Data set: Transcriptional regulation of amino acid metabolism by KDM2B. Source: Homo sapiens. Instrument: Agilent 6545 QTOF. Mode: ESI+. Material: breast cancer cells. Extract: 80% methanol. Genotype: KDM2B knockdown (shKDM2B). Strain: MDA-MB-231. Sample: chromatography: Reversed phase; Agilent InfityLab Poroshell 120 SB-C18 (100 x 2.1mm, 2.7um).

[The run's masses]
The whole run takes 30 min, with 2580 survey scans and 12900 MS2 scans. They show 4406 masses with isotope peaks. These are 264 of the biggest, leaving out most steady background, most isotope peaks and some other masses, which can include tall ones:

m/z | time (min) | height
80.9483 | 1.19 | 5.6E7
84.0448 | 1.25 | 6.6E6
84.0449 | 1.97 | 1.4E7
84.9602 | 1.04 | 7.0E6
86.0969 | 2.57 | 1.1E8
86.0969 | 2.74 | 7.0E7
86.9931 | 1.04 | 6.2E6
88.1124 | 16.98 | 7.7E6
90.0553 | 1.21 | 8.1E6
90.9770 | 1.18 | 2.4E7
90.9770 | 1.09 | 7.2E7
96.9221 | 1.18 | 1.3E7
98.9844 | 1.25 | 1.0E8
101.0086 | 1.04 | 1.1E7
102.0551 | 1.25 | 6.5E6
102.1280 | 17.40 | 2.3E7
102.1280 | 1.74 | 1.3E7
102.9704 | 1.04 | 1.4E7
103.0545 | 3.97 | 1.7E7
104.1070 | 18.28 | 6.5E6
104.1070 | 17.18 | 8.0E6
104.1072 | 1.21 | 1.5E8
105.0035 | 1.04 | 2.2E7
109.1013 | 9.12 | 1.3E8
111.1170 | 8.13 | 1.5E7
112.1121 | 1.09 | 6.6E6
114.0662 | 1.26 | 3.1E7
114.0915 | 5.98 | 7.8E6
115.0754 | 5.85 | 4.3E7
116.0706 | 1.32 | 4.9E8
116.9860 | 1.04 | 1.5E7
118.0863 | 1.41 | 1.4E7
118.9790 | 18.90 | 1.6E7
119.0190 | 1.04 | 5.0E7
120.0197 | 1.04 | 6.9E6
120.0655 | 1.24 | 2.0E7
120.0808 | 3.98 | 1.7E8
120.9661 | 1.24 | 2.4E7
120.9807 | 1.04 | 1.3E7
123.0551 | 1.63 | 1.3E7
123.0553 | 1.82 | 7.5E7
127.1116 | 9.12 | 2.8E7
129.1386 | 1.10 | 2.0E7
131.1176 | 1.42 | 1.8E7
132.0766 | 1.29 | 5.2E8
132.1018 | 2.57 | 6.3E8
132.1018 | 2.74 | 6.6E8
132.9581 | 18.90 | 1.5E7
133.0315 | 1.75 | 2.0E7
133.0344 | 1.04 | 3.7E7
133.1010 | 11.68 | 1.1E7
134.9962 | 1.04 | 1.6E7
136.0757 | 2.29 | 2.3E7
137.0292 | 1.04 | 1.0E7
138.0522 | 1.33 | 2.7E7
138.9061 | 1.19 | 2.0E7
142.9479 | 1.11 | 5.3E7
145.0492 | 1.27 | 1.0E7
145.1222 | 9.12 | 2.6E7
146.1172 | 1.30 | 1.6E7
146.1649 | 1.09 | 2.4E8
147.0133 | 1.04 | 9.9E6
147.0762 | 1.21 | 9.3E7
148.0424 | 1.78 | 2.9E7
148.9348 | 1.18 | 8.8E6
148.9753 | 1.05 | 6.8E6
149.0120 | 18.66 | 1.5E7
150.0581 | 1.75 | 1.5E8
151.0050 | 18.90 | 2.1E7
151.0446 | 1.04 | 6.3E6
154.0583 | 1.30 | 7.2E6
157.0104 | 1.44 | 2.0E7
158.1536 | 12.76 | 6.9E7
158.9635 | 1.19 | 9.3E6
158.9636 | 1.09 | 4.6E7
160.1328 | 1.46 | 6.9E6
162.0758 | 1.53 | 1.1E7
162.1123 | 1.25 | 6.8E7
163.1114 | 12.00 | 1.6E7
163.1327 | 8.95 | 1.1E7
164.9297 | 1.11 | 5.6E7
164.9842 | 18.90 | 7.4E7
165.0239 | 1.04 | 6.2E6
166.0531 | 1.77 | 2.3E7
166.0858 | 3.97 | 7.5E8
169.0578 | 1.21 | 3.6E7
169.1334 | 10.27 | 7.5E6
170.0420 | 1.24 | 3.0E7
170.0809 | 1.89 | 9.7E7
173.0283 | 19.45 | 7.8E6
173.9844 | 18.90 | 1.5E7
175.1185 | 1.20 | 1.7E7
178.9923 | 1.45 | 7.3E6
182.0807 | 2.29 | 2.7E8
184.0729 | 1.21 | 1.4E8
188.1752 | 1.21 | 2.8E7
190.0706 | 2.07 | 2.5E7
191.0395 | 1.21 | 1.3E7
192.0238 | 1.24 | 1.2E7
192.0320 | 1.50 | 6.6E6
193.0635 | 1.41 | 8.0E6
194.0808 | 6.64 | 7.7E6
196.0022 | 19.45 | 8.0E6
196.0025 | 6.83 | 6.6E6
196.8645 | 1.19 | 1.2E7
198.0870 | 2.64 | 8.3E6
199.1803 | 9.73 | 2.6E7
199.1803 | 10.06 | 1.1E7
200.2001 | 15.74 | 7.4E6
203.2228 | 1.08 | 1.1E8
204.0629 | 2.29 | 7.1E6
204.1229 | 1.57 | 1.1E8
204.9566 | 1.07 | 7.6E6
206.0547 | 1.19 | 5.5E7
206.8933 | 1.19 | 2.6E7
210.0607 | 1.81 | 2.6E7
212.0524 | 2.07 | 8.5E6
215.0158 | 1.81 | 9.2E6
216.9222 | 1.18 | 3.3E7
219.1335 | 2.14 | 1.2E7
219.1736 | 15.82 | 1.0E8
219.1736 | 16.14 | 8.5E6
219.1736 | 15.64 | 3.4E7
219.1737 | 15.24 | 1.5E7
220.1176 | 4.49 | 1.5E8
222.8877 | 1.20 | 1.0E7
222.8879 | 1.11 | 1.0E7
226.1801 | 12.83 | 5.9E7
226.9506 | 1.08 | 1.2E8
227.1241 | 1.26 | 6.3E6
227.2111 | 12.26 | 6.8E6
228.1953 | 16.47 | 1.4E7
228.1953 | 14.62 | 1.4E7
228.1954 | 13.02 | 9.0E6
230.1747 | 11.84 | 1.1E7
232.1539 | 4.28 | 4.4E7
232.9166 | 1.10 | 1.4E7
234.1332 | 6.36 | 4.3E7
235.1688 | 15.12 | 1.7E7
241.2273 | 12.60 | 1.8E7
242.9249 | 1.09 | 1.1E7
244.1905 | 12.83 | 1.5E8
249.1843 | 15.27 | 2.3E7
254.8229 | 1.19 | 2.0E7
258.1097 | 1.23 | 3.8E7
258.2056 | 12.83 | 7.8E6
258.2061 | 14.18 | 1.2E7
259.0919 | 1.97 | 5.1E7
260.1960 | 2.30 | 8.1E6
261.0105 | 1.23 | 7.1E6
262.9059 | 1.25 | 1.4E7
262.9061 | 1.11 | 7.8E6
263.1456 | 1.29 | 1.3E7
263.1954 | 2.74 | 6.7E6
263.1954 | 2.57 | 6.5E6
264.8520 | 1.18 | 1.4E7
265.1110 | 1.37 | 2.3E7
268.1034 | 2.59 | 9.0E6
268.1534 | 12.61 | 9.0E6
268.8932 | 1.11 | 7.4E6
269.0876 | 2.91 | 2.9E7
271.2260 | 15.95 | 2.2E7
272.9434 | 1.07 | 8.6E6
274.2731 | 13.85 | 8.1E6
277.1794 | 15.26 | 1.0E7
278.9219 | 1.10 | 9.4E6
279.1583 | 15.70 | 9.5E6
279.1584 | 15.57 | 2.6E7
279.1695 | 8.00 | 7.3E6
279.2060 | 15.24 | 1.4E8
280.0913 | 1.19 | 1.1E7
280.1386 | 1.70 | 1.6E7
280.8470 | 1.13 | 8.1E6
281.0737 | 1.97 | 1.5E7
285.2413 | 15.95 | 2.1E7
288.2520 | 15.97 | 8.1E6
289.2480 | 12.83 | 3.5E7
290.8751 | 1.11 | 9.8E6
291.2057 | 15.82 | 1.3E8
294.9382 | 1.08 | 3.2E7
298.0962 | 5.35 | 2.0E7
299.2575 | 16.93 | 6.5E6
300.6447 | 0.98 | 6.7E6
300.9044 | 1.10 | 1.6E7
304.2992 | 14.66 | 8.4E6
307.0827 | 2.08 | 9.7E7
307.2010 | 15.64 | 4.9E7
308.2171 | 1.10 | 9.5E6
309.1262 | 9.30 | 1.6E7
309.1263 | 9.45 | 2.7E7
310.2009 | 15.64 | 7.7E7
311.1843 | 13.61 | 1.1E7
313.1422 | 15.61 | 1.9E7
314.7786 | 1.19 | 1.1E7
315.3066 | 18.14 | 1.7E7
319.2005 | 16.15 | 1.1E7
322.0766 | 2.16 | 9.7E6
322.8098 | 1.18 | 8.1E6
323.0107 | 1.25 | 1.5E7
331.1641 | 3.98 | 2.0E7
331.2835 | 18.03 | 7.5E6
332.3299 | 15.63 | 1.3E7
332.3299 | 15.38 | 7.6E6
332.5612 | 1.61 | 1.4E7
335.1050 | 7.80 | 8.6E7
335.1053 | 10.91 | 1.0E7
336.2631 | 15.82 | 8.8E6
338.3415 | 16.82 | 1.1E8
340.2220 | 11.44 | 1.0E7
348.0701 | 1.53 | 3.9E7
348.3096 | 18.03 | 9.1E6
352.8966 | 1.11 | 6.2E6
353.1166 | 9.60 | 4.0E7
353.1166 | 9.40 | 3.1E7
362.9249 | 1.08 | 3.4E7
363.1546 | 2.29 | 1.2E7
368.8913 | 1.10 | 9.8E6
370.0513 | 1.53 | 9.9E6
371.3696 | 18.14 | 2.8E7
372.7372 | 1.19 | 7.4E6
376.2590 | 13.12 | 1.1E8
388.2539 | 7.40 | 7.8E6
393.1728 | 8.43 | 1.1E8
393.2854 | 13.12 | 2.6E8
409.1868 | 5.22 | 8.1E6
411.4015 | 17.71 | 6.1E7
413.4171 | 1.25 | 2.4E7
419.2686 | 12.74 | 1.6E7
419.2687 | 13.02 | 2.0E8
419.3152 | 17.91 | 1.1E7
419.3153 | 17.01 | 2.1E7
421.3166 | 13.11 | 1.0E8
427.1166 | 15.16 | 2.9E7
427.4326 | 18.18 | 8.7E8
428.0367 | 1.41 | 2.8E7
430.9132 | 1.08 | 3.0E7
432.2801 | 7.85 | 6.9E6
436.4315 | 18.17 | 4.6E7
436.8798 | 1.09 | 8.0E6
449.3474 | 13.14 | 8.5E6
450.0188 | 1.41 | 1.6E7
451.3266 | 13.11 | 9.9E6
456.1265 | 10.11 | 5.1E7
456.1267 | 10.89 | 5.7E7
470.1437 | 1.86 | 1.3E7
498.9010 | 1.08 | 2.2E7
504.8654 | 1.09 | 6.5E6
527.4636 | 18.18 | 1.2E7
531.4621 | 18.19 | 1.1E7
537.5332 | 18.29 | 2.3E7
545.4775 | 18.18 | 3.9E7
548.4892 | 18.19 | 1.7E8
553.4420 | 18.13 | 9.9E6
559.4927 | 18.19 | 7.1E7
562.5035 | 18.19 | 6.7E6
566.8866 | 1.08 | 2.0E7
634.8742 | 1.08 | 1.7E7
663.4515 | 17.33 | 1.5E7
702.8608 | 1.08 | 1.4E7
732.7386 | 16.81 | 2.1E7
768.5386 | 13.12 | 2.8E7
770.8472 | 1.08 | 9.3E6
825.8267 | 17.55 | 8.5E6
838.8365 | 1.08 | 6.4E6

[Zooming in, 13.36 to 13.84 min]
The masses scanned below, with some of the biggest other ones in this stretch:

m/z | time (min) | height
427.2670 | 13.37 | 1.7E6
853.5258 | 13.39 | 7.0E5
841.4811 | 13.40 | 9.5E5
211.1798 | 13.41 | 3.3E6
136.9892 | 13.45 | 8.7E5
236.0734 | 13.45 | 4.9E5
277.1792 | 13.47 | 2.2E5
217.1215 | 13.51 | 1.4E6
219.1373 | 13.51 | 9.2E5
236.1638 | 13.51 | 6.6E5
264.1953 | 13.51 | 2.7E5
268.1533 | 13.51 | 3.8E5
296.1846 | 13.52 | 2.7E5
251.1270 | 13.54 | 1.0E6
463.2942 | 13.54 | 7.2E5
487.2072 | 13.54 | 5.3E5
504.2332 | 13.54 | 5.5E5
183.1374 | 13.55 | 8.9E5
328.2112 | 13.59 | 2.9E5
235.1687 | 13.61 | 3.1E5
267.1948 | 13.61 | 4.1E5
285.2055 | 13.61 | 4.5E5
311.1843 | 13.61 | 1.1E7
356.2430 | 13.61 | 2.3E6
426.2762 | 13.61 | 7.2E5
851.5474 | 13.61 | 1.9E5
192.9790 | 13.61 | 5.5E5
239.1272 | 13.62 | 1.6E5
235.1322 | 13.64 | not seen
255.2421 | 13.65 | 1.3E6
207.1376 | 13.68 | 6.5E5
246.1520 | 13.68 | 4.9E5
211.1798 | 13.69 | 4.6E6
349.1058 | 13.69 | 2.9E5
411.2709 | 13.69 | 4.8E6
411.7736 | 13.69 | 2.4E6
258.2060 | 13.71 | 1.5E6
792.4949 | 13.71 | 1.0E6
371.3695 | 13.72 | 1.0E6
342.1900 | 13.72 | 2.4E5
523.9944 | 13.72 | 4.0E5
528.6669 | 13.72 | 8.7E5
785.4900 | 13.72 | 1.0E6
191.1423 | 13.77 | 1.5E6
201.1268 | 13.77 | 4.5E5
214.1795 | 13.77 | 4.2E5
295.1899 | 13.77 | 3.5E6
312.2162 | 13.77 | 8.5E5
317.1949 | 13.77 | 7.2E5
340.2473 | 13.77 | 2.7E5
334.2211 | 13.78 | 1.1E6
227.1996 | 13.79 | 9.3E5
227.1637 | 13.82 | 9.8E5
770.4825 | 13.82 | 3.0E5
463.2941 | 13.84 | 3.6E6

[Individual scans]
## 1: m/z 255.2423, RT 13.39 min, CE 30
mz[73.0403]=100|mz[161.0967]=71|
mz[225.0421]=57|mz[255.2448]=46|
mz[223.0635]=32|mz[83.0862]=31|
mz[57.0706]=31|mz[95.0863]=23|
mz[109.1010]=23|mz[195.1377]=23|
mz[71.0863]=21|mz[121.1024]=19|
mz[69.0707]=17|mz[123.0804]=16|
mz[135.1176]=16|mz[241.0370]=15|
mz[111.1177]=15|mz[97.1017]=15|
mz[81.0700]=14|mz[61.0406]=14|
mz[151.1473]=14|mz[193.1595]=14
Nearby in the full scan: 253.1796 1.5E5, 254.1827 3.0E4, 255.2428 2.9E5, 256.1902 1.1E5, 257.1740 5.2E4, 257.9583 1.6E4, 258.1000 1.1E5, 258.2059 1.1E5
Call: Likely formula C15H30N2O ([M+H]+, ion C15H31N2O+). The call may need more than this one scan. (p = 0.70).
Peak formulas, by exact mass:
  m/z 57.0706 C4H9+
  m/z 69.0707 C5H9+
  m/z 71.0863 C5H11+
  m/z 73.0403 C2H5N2O+
  m/z 81.0700 C6H9+
  m/z 83.0862 C6H11+
  m/z 95.0863 C7H11+
  m/z 97.1017 C7H13+
  m/z 109.1010 C8H13+
  m/z 111.1177 C8H15+
  m/z 121.1024 C9H13+
  m/z 123.0804 C8H11O+
  m/z 135.1176 C10H15+
  m/z 255.2448 precursor

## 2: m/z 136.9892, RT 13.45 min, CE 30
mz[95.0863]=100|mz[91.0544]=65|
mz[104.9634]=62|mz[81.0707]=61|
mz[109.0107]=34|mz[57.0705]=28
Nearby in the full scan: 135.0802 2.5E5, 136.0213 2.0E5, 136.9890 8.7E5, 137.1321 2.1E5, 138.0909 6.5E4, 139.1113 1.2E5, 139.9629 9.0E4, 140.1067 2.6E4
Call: Reads as iron adduct ion (FeC2H9O3+). (p = 0.95)

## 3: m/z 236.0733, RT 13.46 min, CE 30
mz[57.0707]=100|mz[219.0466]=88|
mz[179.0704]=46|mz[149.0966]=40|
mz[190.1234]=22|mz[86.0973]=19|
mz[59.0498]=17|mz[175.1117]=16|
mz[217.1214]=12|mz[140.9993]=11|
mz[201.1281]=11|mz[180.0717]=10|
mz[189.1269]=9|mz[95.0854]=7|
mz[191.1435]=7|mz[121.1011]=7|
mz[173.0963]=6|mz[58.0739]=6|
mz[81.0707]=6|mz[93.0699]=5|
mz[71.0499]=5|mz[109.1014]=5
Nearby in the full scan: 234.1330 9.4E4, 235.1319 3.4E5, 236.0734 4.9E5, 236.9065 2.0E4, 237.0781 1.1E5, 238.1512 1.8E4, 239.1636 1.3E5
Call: Tentative composition C12H14NO2S+.

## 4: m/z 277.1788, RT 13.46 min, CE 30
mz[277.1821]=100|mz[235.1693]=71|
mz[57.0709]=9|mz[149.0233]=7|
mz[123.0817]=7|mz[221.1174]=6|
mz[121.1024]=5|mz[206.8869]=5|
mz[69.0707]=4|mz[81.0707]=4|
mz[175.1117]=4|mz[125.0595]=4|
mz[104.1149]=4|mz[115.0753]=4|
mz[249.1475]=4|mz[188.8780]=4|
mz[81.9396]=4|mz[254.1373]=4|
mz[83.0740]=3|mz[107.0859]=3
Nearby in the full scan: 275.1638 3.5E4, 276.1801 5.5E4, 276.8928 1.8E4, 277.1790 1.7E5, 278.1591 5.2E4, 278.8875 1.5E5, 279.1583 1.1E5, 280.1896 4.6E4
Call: Composition C17H25O3+; not identified further. (p = 0.97).
Peak formulas, by exact mass:
  m/z 57.0709 C4H9+
  m/z 69.0707 C5H9+
  m/z 81.0707 C6H9+
  m/z 107.0859 C8H11+
  m/z 115.0753 C6H11O2+
  m/z 121.1024 C9H13+
  m/z 123.0817 C8H11O+
  m/z 125.0595 C7H9O2+
  m/z 149.0233 C8H5O3+
  m/z 175.1117 C12H15O+
  m/z 221.1174 C13H17O3+
  m/z 235.1693 C15H23O2+
  m/z 277.1821 precursor
Possible structures for C17H24O3 [M+H]+ (probability):
  (2,6-ditert-butyl-4-formylphenyl) acetate, CC(=O)Oc1c(C(C)(C)C)cc(C=O)cc1C(C)(C)C (0.13)
  other (0.87)

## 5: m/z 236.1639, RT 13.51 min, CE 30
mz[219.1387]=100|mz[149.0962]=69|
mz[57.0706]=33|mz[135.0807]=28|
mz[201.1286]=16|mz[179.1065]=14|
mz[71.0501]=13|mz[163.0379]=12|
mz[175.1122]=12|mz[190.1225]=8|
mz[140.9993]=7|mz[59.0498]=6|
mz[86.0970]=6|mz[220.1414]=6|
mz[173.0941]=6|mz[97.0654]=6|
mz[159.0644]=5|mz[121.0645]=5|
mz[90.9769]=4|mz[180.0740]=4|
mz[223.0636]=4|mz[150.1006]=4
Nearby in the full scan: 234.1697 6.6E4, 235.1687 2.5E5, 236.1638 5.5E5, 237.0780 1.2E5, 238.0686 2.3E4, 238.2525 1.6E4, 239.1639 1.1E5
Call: Likely formula C14H18O2 ([M+NH4]+, ion C14H22NO2+). (p = 0.95).
Peak formulas, by exact mass:
  m/z 57.0706 C4H9+
  m/z 59.0498 C3H7O+
  m/z 71.0501 C4H7O+
  m/z 97.0654 C6H9O+
  m/z 121.0645 C8H9O+
  m/z 135.0807 C9H11O+
  m/z 149.0962 C10H13O+
  m/z 175.1122 C12H15O+
  m/z 179.1065 C11H15O2+
  m/z 190.1225 C12H16NO+
  m/z 201.1286 C14H17O+
  m/z 219.1387 C14H19O2+

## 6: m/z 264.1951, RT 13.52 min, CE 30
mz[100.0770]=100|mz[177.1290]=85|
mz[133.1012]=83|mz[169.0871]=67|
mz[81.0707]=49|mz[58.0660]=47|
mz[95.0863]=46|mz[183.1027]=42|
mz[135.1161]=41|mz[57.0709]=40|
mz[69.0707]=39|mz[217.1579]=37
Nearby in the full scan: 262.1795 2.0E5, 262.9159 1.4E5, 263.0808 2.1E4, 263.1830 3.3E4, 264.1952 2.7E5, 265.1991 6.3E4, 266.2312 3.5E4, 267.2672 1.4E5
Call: Tentative composition C16H26NO2+. (p = 0.80).
Peak formulas, by exact mass:
  m/z 57.0709 C4H9+
  m/z 58.0660 C3H8N+
  m/z 69.0707 C5H9+
  m/z 81.0707 C6H9+
  m/z 95.0863 C7H11+
  m/z 100.0770 C5H10NO+
  m/z 133.1012 C10H13+
  m/z 177.1290 C12H17O+
Possible structures for C16H25NO2 [M+H]+ (probability):
  Cyclexanone, O=C1CCCC1(CCN1CCOCC1)C1=CCCC1 (0.11)
  Dendrobine, CC(C)C1C2OC(=O)C1C1CCC3CN(C)C2C31C (0.04)
  other (0.85)

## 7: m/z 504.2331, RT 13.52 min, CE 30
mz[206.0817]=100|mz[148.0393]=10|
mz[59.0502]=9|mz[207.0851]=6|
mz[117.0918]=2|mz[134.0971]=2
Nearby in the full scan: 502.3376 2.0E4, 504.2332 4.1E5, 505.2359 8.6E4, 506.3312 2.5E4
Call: Tentative formulas, best first: C25H34N3O8+ 0.59. Under C25H34N3O8+: assigned ions: 206.0817 C11H12NO3+, 148.0393 C8H6NO2+, 59.0502 C3H7O+.

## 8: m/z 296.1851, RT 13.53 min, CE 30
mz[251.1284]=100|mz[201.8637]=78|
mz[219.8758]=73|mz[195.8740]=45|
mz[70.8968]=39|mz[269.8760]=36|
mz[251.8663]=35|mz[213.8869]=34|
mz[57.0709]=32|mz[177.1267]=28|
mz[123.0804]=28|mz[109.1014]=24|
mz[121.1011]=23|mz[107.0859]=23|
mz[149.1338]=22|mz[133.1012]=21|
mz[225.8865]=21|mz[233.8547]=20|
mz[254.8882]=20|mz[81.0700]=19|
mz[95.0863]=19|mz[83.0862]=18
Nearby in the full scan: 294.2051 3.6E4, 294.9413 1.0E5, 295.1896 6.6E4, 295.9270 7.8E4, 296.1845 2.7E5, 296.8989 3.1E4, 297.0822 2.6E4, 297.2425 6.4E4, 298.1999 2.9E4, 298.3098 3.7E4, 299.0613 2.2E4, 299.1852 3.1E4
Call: Tentative composition C16H26NO4+.

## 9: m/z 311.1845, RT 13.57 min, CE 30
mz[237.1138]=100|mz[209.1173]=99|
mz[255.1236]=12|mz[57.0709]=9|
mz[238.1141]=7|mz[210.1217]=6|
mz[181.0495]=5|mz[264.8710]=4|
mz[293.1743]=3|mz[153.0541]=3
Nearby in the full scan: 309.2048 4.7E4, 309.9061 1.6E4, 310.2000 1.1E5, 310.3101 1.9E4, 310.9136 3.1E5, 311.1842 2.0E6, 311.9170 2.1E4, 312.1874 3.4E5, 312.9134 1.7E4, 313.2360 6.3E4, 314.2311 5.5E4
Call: Tentative composition C17H27O5+. (p = 0.83).
Peak formulas, by exact mass:
  m/z 57.0709 C4H9+
  m/z 181.0495 C9H9O4+
  m/z 209.1173 C12H17O3+
  m/z 237.1138 C13H17O4+
  m/z 255.1236 C13H19O5+

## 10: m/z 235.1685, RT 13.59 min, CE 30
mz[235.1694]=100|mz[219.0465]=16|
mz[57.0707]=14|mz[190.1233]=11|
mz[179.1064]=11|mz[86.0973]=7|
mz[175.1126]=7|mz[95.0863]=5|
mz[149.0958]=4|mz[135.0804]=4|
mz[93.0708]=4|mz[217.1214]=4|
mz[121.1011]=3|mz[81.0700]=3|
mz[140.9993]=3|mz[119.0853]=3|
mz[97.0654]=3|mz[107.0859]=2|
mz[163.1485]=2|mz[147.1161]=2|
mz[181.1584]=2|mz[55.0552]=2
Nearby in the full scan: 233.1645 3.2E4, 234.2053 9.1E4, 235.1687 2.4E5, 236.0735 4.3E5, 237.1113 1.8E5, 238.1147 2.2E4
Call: Mass differences fit C4H8 to 179.1064. Small ions: 163.1485 C12H19+, 121.1011 C9H13+, 119.0853 C9H11+, 107.0859 C8H11+, 97.0654 C6H9O+, 95.0863 C7H11+, 93.0708 C7H9+, 86.0973 C5H12N+, 81.0700 C6H9+. Commonly read as 86.0973 (leucine or isoleucine immonium), though other structures fit.

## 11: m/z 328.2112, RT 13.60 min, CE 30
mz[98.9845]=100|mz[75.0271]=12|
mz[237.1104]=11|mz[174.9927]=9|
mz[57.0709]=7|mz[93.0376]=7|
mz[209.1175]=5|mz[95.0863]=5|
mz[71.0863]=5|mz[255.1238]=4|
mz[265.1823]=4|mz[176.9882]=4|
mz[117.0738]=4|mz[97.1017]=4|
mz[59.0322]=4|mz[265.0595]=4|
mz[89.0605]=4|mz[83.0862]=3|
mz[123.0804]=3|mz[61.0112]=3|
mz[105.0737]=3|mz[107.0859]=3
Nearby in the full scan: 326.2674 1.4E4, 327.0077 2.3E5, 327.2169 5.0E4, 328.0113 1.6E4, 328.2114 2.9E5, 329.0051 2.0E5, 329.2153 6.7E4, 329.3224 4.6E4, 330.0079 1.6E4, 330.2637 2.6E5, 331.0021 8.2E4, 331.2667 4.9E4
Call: Tentative composition C17H30NO5+. Another ion of the same compound would help confirm this. Much of the strong signal is not assigned to this ion.

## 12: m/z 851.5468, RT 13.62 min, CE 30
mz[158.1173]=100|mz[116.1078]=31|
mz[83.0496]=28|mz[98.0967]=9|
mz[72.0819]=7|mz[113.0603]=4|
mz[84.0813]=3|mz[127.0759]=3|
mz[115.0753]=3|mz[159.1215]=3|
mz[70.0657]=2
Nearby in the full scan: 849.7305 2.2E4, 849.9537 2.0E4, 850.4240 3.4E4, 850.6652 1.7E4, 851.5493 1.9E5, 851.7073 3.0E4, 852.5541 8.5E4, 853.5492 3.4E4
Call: Small ions: 116.1078 C6H14NO+, 98.0967 C6H12N+, 83.0496 C5H7O+.

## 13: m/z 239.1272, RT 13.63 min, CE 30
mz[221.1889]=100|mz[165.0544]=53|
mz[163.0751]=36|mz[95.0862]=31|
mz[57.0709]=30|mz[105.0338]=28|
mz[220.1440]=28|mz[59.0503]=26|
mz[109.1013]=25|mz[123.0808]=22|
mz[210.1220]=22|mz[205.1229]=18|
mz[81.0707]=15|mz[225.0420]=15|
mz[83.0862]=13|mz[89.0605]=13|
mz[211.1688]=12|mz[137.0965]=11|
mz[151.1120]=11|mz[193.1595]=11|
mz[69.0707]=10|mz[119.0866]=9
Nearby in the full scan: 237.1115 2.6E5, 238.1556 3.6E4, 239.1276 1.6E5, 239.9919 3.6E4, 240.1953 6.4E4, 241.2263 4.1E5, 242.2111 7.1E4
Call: Tentative composition C13H19O4+. (p = 0.82).
Peak formulas, by exact mass:
  m/z 57.0709 C4H9+
  m/z 59.0503 C3H7O+
  m/z 69.0707 C5H9+
  m/z 81.0707 C6H9+
  m/z 83.0862 C6H11+
  m/z 89.0605 C4H9O2+
  m/z 95.0862 C7H11+
  m/z 105.0338 C7H5O+
  m/z 109.1013 C8H13+
  m/z 119.0866 C9H11+
  m/z 123.0808 C8H11O+
  m/z 137.0965 C9H13O+
  m/z 151.1120 C10H15O+
  m/z 163.0751 C10H11O2+
  m/z 165.0544 C9H9O3+

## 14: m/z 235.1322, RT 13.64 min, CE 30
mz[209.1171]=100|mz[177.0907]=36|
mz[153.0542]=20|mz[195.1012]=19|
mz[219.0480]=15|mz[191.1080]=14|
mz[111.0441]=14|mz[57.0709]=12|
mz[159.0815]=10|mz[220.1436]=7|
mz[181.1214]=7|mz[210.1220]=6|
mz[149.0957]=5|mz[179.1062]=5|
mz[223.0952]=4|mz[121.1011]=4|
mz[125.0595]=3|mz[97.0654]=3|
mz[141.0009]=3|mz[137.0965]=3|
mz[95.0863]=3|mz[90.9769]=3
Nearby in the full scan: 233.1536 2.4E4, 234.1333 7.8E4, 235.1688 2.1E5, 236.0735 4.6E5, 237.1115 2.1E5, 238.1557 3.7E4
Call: Composition C14H19O3+; not identified further. (p = 0.96).
Peak formulas, by exact mass:
  m/z 57.0709 C4H9+
  m/z 111.0441 C6H7O2+
  m/z 149.0957 C10H13O+
  m/z 153.0542 C8H9O3+
  m/z 159.0815 C11H11O+
  m/z 177.0907 C11H13O2+
  m/z 191.1080 C12H15O2+
  m/z 209.1171 C12H17O3+

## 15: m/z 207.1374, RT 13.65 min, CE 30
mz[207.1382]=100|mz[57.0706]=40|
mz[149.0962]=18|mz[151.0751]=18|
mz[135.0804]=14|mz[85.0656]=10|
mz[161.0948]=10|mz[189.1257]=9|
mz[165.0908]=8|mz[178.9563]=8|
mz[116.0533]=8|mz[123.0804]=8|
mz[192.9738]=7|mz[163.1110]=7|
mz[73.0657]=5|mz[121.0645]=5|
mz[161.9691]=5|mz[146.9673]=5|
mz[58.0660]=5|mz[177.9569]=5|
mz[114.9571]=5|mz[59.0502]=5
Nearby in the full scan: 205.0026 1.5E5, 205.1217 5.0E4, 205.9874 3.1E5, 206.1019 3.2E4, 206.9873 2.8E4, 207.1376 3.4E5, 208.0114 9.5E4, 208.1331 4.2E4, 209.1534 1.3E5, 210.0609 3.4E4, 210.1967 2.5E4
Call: Likely formula C13H18O2 ([M+H]+, ion C13H19O2+). (p = 0.91).
Peak formulas, by exact mass:
  m/z 57.0706 C4H9+
  m/z 59.0502 C3H7O+
  m/z 73.0657 C4H9O+
  m/z 85.0656 C5H9O+
  m/z 121.0645 C8H9O+
  m/z 123.0804 C8H11O+
  m/z 135.0804 C9H11O+
  m/z 149.0962 C10H13O+
  m/z 151.0751 C9H11O2+
  m/z 165.0908 C10H13O2+
  m/z 207.1382 precursor

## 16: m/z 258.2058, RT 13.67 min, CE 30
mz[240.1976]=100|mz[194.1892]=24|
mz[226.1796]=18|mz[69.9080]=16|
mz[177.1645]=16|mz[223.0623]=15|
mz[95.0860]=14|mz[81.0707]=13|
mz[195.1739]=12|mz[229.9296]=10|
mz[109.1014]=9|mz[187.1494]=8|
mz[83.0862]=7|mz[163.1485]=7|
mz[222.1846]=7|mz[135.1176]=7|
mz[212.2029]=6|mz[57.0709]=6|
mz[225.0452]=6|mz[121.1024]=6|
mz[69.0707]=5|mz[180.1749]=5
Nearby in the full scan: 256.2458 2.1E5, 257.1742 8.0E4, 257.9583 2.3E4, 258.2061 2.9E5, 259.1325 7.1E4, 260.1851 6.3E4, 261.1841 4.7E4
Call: Likely formula C14H27NO3 ([M+H]+, ion C14H28NO3+). (p = 0.94).
Peak formulas, by exact mass:
  m/z 57.0709 C4H9+
  m/z 69.0707 C5H9+
  m/z 81.0707 C6H9+
  m/z 83.0862 C6H11+
  m/z 95.0860 C7H11+
  m/z 109.1014 C8H13+
  m/z 121.1024 C9H13+
  m/z 135.1176 C10H15+
  m/z 163.1485 C12H19+
  m/z 177.1645 C13H21+
  m/z 180.1749 C12H22N+
  m/z 187.1494 C14H19+
  m/z 240.1976 C14H26NO2+
Possible structures for C14H27NO3 [M+H]+ (probability):
  14-amino-14-oxotetradecanoic acid, NC(=O)CCCCCCCCCCCCC(=O)O (in silico) (0.12)
  14-amino-7-oxotetradecanoic acid, NCCCCCCCC(=O)CCCCCC(=O)O (0.06)
  other (0.82)

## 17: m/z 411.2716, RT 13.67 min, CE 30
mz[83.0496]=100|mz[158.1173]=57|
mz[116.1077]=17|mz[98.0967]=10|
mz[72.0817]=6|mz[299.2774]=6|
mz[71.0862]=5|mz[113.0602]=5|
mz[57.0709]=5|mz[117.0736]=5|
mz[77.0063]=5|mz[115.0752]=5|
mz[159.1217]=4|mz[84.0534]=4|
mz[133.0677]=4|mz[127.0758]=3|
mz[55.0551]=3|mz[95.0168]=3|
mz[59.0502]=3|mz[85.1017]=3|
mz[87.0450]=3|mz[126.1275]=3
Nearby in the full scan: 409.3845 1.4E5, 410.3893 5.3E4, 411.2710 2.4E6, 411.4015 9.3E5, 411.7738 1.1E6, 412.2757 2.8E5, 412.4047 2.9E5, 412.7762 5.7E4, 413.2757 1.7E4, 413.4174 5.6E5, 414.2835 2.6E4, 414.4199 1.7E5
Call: Likely multiply charged ion. Another ion of the same compound would help confirm this. (p = 0.90)

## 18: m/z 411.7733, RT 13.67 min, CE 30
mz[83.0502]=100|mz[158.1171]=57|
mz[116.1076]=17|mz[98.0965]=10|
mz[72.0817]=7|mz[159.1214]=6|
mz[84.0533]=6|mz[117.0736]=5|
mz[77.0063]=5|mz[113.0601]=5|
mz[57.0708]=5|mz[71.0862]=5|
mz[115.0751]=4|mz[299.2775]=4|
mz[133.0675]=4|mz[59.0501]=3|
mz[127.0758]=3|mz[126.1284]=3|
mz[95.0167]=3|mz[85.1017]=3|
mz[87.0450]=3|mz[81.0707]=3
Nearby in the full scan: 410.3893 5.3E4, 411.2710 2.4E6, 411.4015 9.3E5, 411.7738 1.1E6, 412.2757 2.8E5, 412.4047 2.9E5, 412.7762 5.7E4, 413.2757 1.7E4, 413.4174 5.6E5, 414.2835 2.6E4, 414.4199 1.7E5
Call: Small ions: 116.1076 C6H14NO+, 113.0601 C6H9O2+, 98.0965 C6H12N+. The spectrum may be mixed.

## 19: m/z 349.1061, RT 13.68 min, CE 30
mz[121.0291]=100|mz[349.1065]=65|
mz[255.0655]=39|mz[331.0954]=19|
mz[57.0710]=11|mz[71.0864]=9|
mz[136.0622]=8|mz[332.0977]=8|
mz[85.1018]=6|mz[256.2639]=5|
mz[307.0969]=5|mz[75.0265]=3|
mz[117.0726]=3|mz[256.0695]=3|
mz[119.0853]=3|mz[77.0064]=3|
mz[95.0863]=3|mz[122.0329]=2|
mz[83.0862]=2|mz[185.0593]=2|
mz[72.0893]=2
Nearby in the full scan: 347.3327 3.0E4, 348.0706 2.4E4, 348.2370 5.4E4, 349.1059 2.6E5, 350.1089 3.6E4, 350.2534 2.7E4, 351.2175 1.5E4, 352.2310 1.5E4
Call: Likely formula C21H16O5 ([M+H]+, ion C21H17O5+). (p = 0.88).
Peak formulas, by exact mass:
  m/z 121.0291 C7H5O2+
  m/z 255.0655 C15H11O4+
  m/z 307.0969 C19H15O4+
  m/z 349.1065 precursor

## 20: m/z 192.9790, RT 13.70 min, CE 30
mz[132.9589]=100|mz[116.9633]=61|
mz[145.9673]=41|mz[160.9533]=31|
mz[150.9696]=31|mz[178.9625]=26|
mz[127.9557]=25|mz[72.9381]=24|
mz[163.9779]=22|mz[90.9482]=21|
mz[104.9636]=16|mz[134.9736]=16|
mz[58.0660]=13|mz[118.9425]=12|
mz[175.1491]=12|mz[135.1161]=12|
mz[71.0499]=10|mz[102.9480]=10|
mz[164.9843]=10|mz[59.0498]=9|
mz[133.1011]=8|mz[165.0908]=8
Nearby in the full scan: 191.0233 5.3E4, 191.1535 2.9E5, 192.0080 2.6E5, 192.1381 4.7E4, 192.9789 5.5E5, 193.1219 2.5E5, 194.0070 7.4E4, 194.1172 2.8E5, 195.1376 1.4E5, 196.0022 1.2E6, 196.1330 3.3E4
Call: Likely inorganic or metal-containing ion. (p = 0.80)

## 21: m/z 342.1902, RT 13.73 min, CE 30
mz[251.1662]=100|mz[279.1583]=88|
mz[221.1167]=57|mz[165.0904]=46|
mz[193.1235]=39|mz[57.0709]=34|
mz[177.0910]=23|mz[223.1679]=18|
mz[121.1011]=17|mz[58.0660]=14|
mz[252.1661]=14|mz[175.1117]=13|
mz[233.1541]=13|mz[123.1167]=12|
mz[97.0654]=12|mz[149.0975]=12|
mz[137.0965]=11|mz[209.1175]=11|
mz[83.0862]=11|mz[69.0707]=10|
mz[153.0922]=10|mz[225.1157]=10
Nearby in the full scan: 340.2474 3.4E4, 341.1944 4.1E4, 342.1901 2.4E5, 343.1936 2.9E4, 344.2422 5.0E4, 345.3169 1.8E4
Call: Tentative composition C17H28NO6+. A better scan would help confirm this.

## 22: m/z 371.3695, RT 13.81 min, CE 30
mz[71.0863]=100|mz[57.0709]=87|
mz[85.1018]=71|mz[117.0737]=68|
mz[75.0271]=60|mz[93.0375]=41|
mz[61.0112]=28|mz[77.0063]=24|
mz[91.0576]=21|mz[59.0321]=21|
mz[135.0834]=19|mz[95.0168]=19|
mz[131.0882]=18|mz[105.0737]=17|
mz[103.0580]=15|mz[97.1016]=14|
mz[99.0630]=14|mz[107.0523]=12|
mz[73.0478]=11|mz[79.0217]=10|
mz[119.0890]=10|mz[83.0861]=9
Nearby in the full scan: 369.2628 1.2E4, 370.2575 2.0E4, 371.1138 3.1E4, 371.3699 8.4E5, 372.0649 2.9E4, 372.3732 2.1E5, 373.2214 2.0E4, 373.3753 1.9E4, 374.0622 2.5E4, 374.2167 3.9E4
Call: Small ions: 97.1016 C7H13+, 85.1018 C6H13+, 83.0861 C6H11+, 71.0863 C5H11+.

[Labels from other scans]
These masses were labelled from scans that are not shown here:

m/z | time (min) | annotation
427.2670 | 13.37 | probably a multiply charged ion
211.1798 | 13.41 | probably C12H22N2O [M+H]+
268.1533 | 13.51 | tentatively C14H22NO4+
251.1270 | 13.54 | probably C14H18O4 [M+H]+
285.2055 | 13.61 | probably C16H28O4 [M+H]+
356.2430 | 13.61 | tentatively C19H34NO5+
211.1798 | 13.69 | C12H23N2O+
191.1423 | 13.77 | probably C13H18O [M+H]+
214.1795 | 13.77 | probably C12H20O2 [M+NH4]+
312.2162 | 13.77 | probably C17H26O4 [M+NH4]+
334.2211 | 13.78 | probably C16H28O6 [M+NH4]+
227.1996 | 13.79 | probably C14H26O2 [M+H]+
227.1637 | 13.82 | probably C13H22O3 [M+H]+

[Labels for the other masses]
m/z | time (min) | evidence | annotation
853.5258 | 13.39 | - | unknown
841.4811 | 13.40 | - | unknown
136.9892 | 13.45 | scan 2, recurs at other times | probably an iron adduct ion (perhaps background, or a peak's tail)
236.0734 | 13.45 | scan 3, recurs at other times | tentatively C12H14NO2S+ (perhaps background, or a peak's tail)
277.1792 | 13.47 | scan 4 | C17H25O3+
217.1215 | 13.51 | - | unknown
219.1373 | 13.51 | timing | probably [M+H]+ of the molecule that gives 236.1638 (C14H18O2)
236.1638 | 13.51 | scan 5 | probably C14H18O2 [M+NH4]+
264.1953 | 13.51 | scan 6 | tentatively C16H26NO2+
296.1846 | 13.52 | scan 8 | tentatively C16H26NO4+
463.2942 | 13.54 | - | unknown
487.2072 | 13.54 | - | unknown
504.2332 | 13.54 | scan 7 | unknown
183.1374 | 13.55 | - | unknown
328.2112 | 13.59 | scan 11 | tentatively C17H30NO5+ (the spectrum may be mixed)
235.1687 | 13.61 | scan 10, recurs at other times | unknown (perhaps background, or a peak's tail)
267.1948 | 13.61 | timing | probably [M+H-H2O]+ of the molecule that gives 285.2055 (C16H28O4)
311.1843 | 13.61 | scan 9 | tentatively C17H27O5+
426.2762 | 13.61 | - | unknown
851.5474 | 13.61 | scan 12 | unknown
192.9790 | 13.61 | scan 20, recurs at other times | probably an inorganic or metal-containing ion (perhaps background, or a peak's tail)
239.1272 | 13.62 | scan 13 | tentatively C13H19O4+
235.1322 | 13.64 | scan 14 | C14H19O3+ (not in the survey scan, so doubtful)
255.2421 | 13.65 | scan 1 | probably C15H30N2O [M+H]+
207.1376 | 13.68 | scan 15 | probably C13H18O2 [M+H]+
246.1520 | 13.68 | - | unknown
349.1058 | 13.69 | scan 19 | probably C21H16O5 [M+H]+
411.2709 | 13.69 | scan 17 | probably a multiply charged ion
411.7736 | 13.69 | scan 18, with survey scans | probably an isotope peak of 411.2709
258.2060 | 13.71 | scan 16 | probably C14H27NO3 [M+H]+
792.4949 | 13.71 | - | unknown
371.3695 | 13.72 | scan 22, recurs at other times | unknown (perhaps background, or a peak's tail)
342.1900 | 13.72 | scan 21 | tentatively C17H28NO6+
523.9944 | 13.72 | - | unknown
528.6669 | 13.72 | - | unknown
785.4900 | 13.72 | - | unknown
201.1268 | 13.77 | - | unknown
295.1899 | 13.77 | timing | probably [M+H]+ of the molecule that gives 312.2162 (C17H26O4)
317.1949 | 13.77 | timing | probably [M+H]+ of the molecule that gives 334.2211 (C16H28O6)
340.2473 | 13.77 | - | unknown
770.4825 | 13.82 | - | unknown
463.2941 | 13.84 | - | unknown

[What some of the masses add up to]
- At 13.51 min, 2 masses probably come from one molecule, C14H18O2: 236.1638 [M+NH4]+ and 219.1373 [M+H]+.
- At 13.61 min, 2 masses probably come from one molecule, C16H28O4: 285.2055 [M+H]+ and 267.1948 [M+H-H2O]+.
- At 13.77 min, 2 masses probably come from one molecule, C17H26O4: 312.2162 [M+NH4]+ and 295.1899 [M+H]+.
- At 13.78 min, 2 masses probably come from one molecule, C16H28O6: 334.2211 [M+NH4]+ and 317.1949 [M+H]+.